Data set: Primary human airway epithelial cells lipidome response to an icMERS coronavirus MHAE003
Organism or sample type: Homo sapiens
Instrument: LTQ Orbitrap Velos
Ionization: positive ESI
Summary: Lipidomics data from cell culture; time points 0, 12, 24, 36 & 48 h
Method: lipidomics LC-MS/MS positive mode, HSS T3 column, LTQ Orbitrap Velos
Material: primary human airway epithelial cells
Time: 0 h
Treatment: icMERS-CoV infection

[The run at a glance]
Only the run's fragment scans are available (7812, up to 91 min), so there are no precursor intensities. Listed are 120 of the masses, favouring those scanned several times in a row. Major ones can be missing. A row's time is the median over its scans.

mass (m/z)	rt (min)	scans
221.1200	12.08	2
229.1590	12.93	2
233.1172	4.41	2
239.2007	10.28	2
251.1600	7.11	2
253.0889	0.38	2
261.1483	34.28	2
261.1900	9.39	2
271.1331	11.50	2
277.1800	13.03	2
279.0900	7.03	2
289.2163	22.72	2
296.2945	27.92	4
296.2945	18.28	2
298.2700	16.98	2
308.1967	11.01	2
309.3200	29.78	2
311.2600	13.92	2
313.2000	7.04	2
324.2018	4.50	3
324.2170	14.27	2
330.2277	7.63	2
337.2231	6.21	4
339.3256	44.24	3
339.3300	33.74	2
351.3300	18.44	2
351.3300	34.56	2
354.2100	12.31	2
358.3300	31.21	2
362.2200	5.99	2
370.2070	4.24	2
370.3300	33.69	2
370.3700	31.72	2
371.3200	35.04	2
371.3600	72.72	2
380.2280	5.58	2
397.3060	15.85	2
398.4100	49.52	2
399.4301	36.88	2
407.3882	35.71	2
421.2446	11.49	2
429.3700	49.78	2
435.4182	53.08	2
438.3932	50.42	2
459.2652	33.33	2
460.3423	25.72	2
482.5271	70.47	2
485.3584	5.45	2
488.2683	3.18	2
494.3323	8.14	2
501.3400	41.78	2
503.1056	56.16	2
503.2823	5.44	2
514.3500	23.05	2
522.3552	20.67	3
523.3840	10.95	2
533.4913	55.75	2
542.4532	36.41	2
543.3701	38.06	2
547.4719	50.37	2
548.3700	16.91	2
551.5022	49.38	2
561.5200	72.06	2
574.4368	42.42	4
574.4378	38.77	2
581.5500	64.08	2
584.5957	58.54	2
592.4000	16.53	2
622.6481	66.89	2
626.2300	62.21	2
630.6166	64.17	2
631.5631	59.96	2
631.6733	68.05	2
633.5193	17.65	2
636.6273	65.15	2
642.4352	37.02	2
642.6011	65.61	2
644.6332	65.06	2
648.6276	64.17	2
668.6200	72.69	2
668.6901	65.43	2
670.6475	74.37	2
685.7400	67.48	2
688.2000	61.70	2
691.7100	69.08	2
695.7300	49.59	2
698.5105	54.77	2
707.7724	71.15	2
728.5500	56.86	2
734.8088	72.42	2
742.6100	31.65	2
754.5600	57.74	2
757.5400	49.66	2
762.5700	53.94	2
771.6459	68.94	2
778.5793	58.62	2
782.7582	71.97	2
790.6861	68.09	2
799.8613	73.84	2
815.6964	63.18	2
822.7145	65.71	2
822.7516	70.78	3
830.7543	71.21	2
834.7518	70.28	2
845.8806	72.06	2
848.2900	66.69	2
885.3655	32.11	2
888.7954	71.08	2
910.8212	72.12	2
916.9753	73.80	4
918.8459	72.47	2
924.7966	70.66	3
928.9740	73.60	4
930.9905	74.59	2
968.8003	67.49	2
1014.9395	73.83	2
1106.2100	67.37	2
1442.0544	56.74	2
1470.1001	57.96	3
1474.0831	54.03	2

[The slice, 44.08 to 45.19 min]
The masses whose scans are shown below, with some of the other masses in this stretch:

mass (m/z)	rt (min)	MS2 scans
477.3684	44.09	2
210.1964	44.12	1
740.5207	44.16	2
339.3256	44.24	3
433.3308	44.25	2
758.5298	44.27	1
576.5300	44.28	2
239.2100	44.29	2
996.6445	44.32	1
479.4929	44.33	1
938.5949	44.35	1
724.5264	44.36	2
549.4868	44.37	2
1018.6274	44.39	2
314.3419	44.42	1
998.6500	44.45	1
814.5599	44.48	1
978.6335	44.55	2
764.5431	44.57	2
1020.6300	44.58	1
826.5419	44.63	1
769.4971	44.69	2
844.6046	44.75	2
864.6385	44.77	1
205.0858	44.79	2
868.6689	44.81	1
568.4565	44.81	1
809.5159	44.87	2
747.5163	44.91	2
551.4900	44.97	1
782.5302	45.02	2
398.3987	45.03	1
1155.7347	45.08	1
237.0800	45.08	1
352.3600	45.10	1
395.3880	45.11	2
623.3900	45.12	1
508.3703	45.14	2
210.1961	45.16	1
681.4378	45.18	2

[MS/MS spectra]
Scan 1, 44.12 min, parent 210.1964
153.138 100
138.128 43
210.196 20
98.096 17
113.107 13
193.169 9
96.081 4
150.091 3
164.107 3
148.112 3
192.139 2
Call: Likely formula C12H23N3 ([M+H]+, ion C12H24N3+). (p = 0.85).
Annotated peaks: 210.196 = precursor; 193.169 = C12H21N2+ (NH3 lost); 153.138 = C9H17N2+ (C3H7N lost); 138.128 = C9H16N+ (C3H8N2 lost); 113.107 = C6H13N2+ (C6H11N lost); 98.096 = C6H12N+; 96.081 = C6H10N+

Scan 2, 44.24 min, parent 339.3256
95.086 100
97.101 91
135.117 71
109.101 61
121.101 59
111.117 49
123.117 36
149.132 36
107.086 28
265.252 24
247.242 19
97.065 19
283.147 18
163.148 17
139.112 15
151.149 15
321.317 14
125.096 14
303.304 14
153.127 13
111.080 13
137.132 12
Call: Likely formula C22H42O2 ([M+H]+, ion C22H43O2+). (p = 0.92).
Annotated peaks: 321.317 = C22H41O+ (H2O lost); 303.304 = C22H39+ (2 H2O lost); 265.252 = C18H33O+ (C4H10O lost); 163.148 = C12H19+; 153.127 = C10H17O+; 151.149 = C11H19+; 149.132 = C11H17+; 139.112 = C9H15O+; 137.132 = C10H17+; 135.117 = C10H15+; 125.096 = C8H13O+; 123.117 = C9H15+; 121.101 = C9H13+; 111.117 = C8H15+; 111.080 = C7H11O+; 109.101 = C8H13+; 107.086 = C8H11+; 97.101 = C7H13+; 97.065 = C6H9O+; 95.086 = C7H11+

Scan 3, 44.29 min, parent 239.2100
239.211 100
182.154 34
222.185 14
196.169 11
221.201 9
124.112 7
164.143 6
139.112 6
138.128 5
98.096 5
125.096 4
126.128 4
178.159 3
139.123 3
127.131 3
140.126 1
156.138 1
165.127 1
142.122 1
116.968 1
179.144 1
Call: Composition C14H27N2O+; not identified further. (p = 0.95).
Annotated peaks: 239.211 = precursor; 222.185 = C14H24NO+ (NH3 lost); 221.201 = C14H25N2+ (H2O lost); 196.169 = C12H22NO+ (C2H5N lost); 182.154 = C11H20NO+ (C3H7N lost); 178.159 = C12H20N+ (C2H7NO lost); 164.143 = C11H18N+ (C3H9NO lost); 139.123 = C8H15N2+; 139.112 = C9H15O+; 138.128 = C9H16N+; 126.128 = C8H16N+; 125.096 = C8H13O+; 124.112 = C8H14N+; 98.096 = C6H12N+

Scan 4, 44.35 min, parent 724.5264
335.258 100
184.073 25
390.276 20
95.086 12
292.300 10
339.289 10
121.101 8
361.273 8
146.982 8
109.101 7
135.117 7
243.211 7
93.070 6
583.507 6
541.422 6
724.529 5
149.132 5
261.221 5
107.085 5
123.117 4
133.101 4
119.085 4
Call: Composition C41H75NO7P+; not identified further. (p = 0.97). Class: Glycerophospholipids.
Annotated peaks: 724.529 = precursor; 583.507 = C39H67O3+; 390.276 = C20H41NO4P+; 361.273 = C23H37O3+; 339.289 = C21H39O3+; 335.258 = C21H35O3+; 292.300 = C20H38N+; 261.221 = C18H29O+; 243.211 = C18H27+; 184.073 = C5H15NO4P+; 149.132 = C11H17+; 135.117 = C10H15+; 133.101 = C10H13+; 123.117 = C9H15+; 121.101 = C9H13+; 119.085 = C9H11+; 109.101 = C8H13+; 107.085 = C8H11+; 95.086 = C7H11+; 93.070 = C7H9+

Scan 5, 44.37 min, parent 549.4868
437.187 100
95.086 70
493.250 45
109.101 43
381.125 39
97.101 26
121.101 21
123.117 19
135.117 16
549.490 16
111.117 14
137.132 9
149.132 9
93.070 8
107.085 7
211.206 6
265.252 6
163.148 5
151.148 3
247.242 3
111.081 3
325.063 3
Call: Ion formula probably C35H65O4+. (p = 0.51).
Annotated peaks: 549.490 = precursor; 265.252 = C18H33O+; 211.206 = C14H27O+; 163.148 = C12H19+; 149.132 = C11H17+; 137.132 = C10H17+; 135.117 = C10H15+; 123.117 = C9H15+; 121.101 = C9H13+; 111.117 = C8H15+; 109.101 = C8H13+; 107.085 = C8H11+; 97.101 = C7H13+; 95.086 = C7H11+; 93.070 = C7H9+

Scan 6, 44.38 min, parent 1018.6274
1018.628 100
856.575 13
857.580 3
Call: Likely formula C50H93NO18 ([M+Na]+, ion C50H93NNaO18+). (p = 0.91). Class: Sphingolipids.
Ranked candidates for C50H93NO18 [M+Na]+: CCCCCCCCCCCCCC=CC(O)C(COC1OC(CO)C(OC2OC(CO)C(OC3OC(CO)C(O)C(O)C3O)C(O)C2O)C(O)C1O)NC(=O)CCCCCCCCCCCCC: 0.25; iGb3Cer d18:1/14:0, CCCCCCCCCCCCCC=CC(O)C(COC1OC(CO)C(OC2OC(CO)C(O)C(OC3OC(CO)C(O)C(O)C3O)C2O)C(O)C1O)NC(=O)CCCCCCCCCCCCC: 0.09; CCCCCCCCCCCCC=CC(O)C(COC1OC(CO)C(OC2OC(CO)C(OC3OC(CO)C(O)C(O)C3O)C(O)C2O)C(O)C1O)NC(=O)CCCCCCCCCCCCCC: 0.04; CCCCCCCCCCCC=CC(O)C(COC1OC(CO)C(OC2OC(CO)C(OC3OC(CO)C(O)C(O)C3O)C(O)C2O)C(O)C1O)NC(=O)CCCCCCCCCCCCCCC: 0.04; CCCCCCCCCCCCCCCC=CC(O)C(COC1OC(CO)C(OC2OC(CO)C(OC3OC(CO)C(O)C(O)C3O)C(O)C2O)C(O)C1O)NC(=O)CCCCCCCCCCC: 0.03; other: 0.55
Annotated peaks: 1018.628 = precursor; 856.575 = C44H83NNaO13+

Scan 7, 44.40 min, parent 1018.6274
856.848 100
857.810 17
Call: Ion formula probably C50H93NNaO18+. This scan alone may not settle the call.

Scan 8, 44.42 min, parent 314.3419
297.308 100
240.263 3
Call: Ion formula probably C20H44NO+. This scan alone may not settle the call. Some main peaks are unassigned, so the spectrum may be mixed.

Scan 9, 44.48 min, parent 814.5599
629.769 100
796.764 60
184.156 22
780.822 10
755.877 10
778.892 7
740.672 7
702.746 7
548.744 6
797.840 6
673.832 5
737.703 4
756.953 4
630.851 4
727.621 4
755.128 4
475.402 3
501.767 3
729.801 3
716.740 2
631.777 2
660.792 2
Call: Ion formula probably C44H81NO10P+. This ion alone may not settle the call. Some main peaks are unassigned, so the spectrum may be mixed.

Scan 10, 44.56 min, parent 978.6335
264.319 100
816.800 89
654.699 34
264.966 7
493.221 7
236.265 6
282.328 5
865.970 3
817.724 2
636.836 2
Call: Composition C50H92NO17+; not identified further. This scan alone may not settle the call. Some main peaks are unassigned, so the spectrum may be mixed.

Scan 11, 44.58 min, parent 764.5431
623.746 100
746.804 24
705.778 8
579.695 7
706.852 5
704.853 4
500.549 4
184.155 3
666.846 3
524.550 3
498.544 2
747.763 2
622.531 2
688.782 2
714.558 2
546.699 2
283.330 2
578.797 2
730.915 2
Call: Ion formula probably C40H79NO10P+. Some main peaks are unassigned, so the spectrum may be mixed.

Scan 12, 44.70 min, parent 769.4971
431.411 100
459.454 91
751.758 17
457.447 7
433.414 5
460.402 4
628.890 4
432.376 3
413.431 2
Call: Ion formula probably C40H75NaO10P+.
Annotated peaks: 431.411 = C26H55O4+

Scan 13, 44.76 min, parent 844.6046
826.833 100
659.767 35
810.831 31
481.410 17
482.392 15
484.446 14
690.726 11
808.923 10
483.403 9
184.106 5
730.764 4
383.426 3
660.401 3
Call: Ion formula probably C46H87NO10P+. This scan alone may not settle the call. Some main peaks are unassigned, so the spectrum may be mixed.

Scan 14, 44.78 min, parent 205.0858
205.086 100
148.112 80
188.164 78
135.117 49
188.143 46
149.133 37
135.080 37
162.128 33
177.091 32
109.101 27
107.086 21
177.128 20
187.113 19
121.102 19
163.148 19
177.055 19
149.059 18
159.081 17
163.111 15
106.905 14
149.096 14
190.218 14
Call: Ion formula probably C12H13O3+. This scan alone may not settle the call.

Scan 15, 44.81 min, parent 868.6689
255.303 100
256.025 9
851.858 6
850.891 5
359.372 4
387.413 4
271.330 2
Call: Likely formula C46H90O13 ([M+NH4]+, ion C46H94NO13+). This scan alone may not settle the call. (p = 0.79).
Ranked candidates for C46H90O13 [M+NH4]+: CCCCCCCCCCCCCC(=O)OCCOCCOCCOCCOCCOCCOCCOCCOCCOCCOC(=O)CCCCCCCCCCC (in silico): 0.16; other: 0.84
Annotated peaks: 255.303 = C18H39+

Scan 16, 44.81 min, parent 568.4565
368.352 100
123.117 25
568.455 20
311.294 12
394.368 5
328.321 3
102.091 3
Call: Likely formula C33H61NO6 ([M+H]+, ion C33H62NO6+). (p = 0.83).
Ranked candidates for C33H61NO6 [M+H]+: CCCCCCCCCCCCCCCCCC(=O)OCCN1C(C)(C)CC(OC(=O)CCC(=O)O)CC1(C)C (in silico): 0.21; other: 0.79
Annotated peaks: 568.455 = precursor; 394.368 = C25H48NO2+; 368.352 = C23H46NO2+; 311.294 = C20H39O2+; 123.117 = C9H15+

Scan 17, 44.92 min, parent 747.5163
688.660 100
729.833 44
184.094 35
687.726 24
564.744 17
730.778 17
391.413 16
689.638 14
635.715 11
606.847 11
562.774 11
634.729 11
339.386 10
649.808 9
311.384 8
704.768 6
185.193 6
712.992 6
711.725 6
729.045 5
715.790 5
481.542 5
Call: Ion formula probably C40H76O10P+. This ion alone may not settle the call. Some main peaks are unassigned, so the spectrum may be mixed.

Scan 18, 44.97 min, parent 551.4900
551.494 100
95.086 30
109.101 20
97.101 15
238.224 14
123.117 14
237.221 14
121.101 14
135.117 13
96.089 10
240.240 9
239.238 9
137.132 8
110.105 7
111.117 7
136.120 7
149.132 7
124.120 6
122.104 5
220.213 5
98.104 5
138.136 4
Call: Small ions: 149.132 C11H17+, 137.132 C10H17+, 135.117 C10H15+, 123.117 C9H15+, 121.101 C9H13+, 111.117 C8H15+, 109.101 C8H13+, 97.101 C7H13+, 95.086 C7H11+.

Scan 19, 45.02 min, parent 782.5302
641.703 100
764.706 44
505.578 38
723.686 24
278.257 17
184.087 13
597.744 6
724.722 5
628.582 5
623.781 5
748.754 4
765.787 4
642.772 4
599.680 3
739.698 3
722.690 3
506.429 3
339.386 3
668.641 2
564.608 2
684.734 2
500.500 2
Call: Ion formula probably C43H77NO9P+. This scan alone may not settle the call. Some main peaks are unassigned, so the spectrum may be mixed.

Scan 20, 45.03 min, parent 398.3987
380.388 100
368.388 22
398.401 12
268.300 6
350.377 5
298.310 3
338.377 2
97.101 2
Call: Likely formula C25H51NO2 ([M+H]+, ion C25H52NO2+). (p = 0.91).
Annotated peaks: 398.401 = precursor; 380.388 = C25H50NO+ (H2O lost); 368.388 = C24H50NO+ (CH2O lost); 350.377 = C24H48N+ (CH4O2 lost); 268.300 = C18H38N+

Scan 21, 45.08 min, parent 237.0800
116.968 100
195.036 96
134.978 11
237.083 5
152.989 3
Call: Likely inorganic or metal-containing ion. (p = 0.93)

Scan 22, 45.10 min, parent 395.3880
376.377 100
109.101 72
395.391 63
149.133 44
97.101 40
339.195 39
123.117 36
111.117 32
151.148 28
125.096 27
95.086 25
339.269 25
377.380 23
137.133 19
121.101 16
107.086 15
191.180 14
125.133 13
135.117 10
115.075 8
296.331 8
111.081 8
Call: Likely formula C26H50O2 ([M+H]+, ion C26H51O2+). (p = 0.75).
Annotated peaks: 395.391 = precursor; 191.180 = C14H23+; 151.148 = C11H19+; 149.133 = C11H17+; 137.133 = C10H17+; 135.117 = C10H15+; 125.133 = C9H17+; 125.096 = C8H13O+; 123.117 = C9H15+; 121.101 = C9H13+; 115.075 = C6H11O2+; 111.117 = C8H15+; 111.081 = C7H11O+; 109.101 = C8H13+; 107.086 = C8H11+; 97.101 = C7H13+; 95.086 = C7H11+

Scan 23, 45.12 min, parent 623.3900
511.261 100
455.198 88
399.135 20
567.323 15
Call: Ranked ion formulas (unconfirmed): C45H51O2+, score 0.10.

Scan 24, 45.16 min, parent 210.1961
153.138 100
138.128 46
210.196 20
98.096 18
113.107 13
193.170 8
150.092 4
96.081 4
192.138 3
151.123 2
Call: Likely formula C12H23N3 ([M+H]+, ion C12H24N3+). (p = 0.85).
Annotated peaks: 210.196 = precursor; 193.170 = C12H21N2+ (NH3 lost); 153.138 = C9H17N2+ (C3H7N lost); 138.128 = C9H16N+ (C3H8N2 lost); 113.107 = C6H13N2+ (C6H11N lost); 98.096 = C6H12N+

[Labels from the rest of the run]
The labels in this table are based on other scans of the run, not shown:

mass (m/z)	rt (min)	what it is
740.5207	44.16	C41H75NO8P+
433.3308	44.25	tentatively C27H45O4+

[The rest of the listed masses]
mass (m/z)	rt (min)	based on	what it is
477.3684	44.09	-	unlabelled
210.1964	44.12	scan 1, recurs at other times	probably C12H23N3 [M+H]+ (perhaps background, or a peak's tail)
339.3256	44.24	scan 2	probably C22H42O2 [M+H]+
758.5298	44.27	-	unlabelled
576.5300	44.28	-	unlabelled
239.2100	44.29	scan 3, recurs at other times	C14H27N2O+ (perhaps background, or a peak's tail)
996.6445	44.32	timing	probably [M+H]+ of the molecule that gives 1018.6274 (C50H93NO18)
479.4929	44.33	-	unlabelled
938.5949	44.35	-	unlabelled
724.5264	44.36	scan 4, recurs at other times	C41H75NO7P+ (perhaps background, or a peak's tail)
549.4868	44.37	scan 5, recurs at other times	tentatively C35H65O4+ (perhaps background, or a peak's tail)
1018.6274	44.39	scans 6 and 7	probably C50H93NO18 [M+Na]+
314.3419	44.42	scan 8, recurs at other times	tentatively C20H44NO+ (the spectrum may be mixed) (perhaps background, or a peak's tail)
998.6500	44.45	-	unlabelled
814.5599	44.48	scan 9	tentatively C44H81NO10P+ (the spectrum may be mixed)
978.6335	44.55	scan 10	probably C50H92NO17+ (the spectrum may be mixed)
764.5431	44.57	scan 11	tentatively C40H79NO10P+ (the spectrum may be mixed)
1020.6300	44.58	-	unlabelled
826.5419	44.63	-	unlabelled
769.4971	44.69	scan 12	tentatively C40H75NaO10P+
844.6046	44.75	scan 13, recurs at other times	tentatively C46H87NO10P+ (the spectrum may be mixed) (perhaps background, or a peak's tail)
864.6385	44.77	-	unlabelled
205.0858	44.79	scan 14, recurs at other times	tentatively C12H13O3+ (perhaps background, or a peak's tail)
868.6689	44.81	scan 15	probably C46H90O13 [M+NH4]+
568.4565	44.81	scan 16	probably C33H61NO6 [M+H]+
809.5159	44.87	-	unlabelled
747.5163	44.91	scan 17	tentatively C40H76O10P+ (the spectrum may be mixed)
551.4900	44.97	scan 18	unlabelled
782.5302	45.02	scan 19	tentatively C43H77NO9P+ (the spectrum may be mixed)
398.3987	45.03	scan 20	probably C25H51NO2 [M+H]+
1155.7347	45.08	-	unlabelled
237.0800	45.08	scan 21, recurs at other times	probably an inorganic or metal-containing ion (perhaps background, or a peak's tail)
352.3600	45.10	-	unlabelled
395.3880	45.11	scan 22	probably C26H50O2 [M+H]+
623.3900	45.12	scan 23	unlabelled
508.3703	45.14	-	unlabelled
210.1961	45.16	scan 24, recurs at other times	probably C12H23N3 [M+H]+ (perhaps background, or a peak's tail)
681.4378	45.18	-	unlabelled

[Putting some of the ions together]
- At 44.39 min, 2 masses probably come from one molecule, C50H93NO18: 1018.6274 [M+Na]+ and 996.6445 [M+H]+.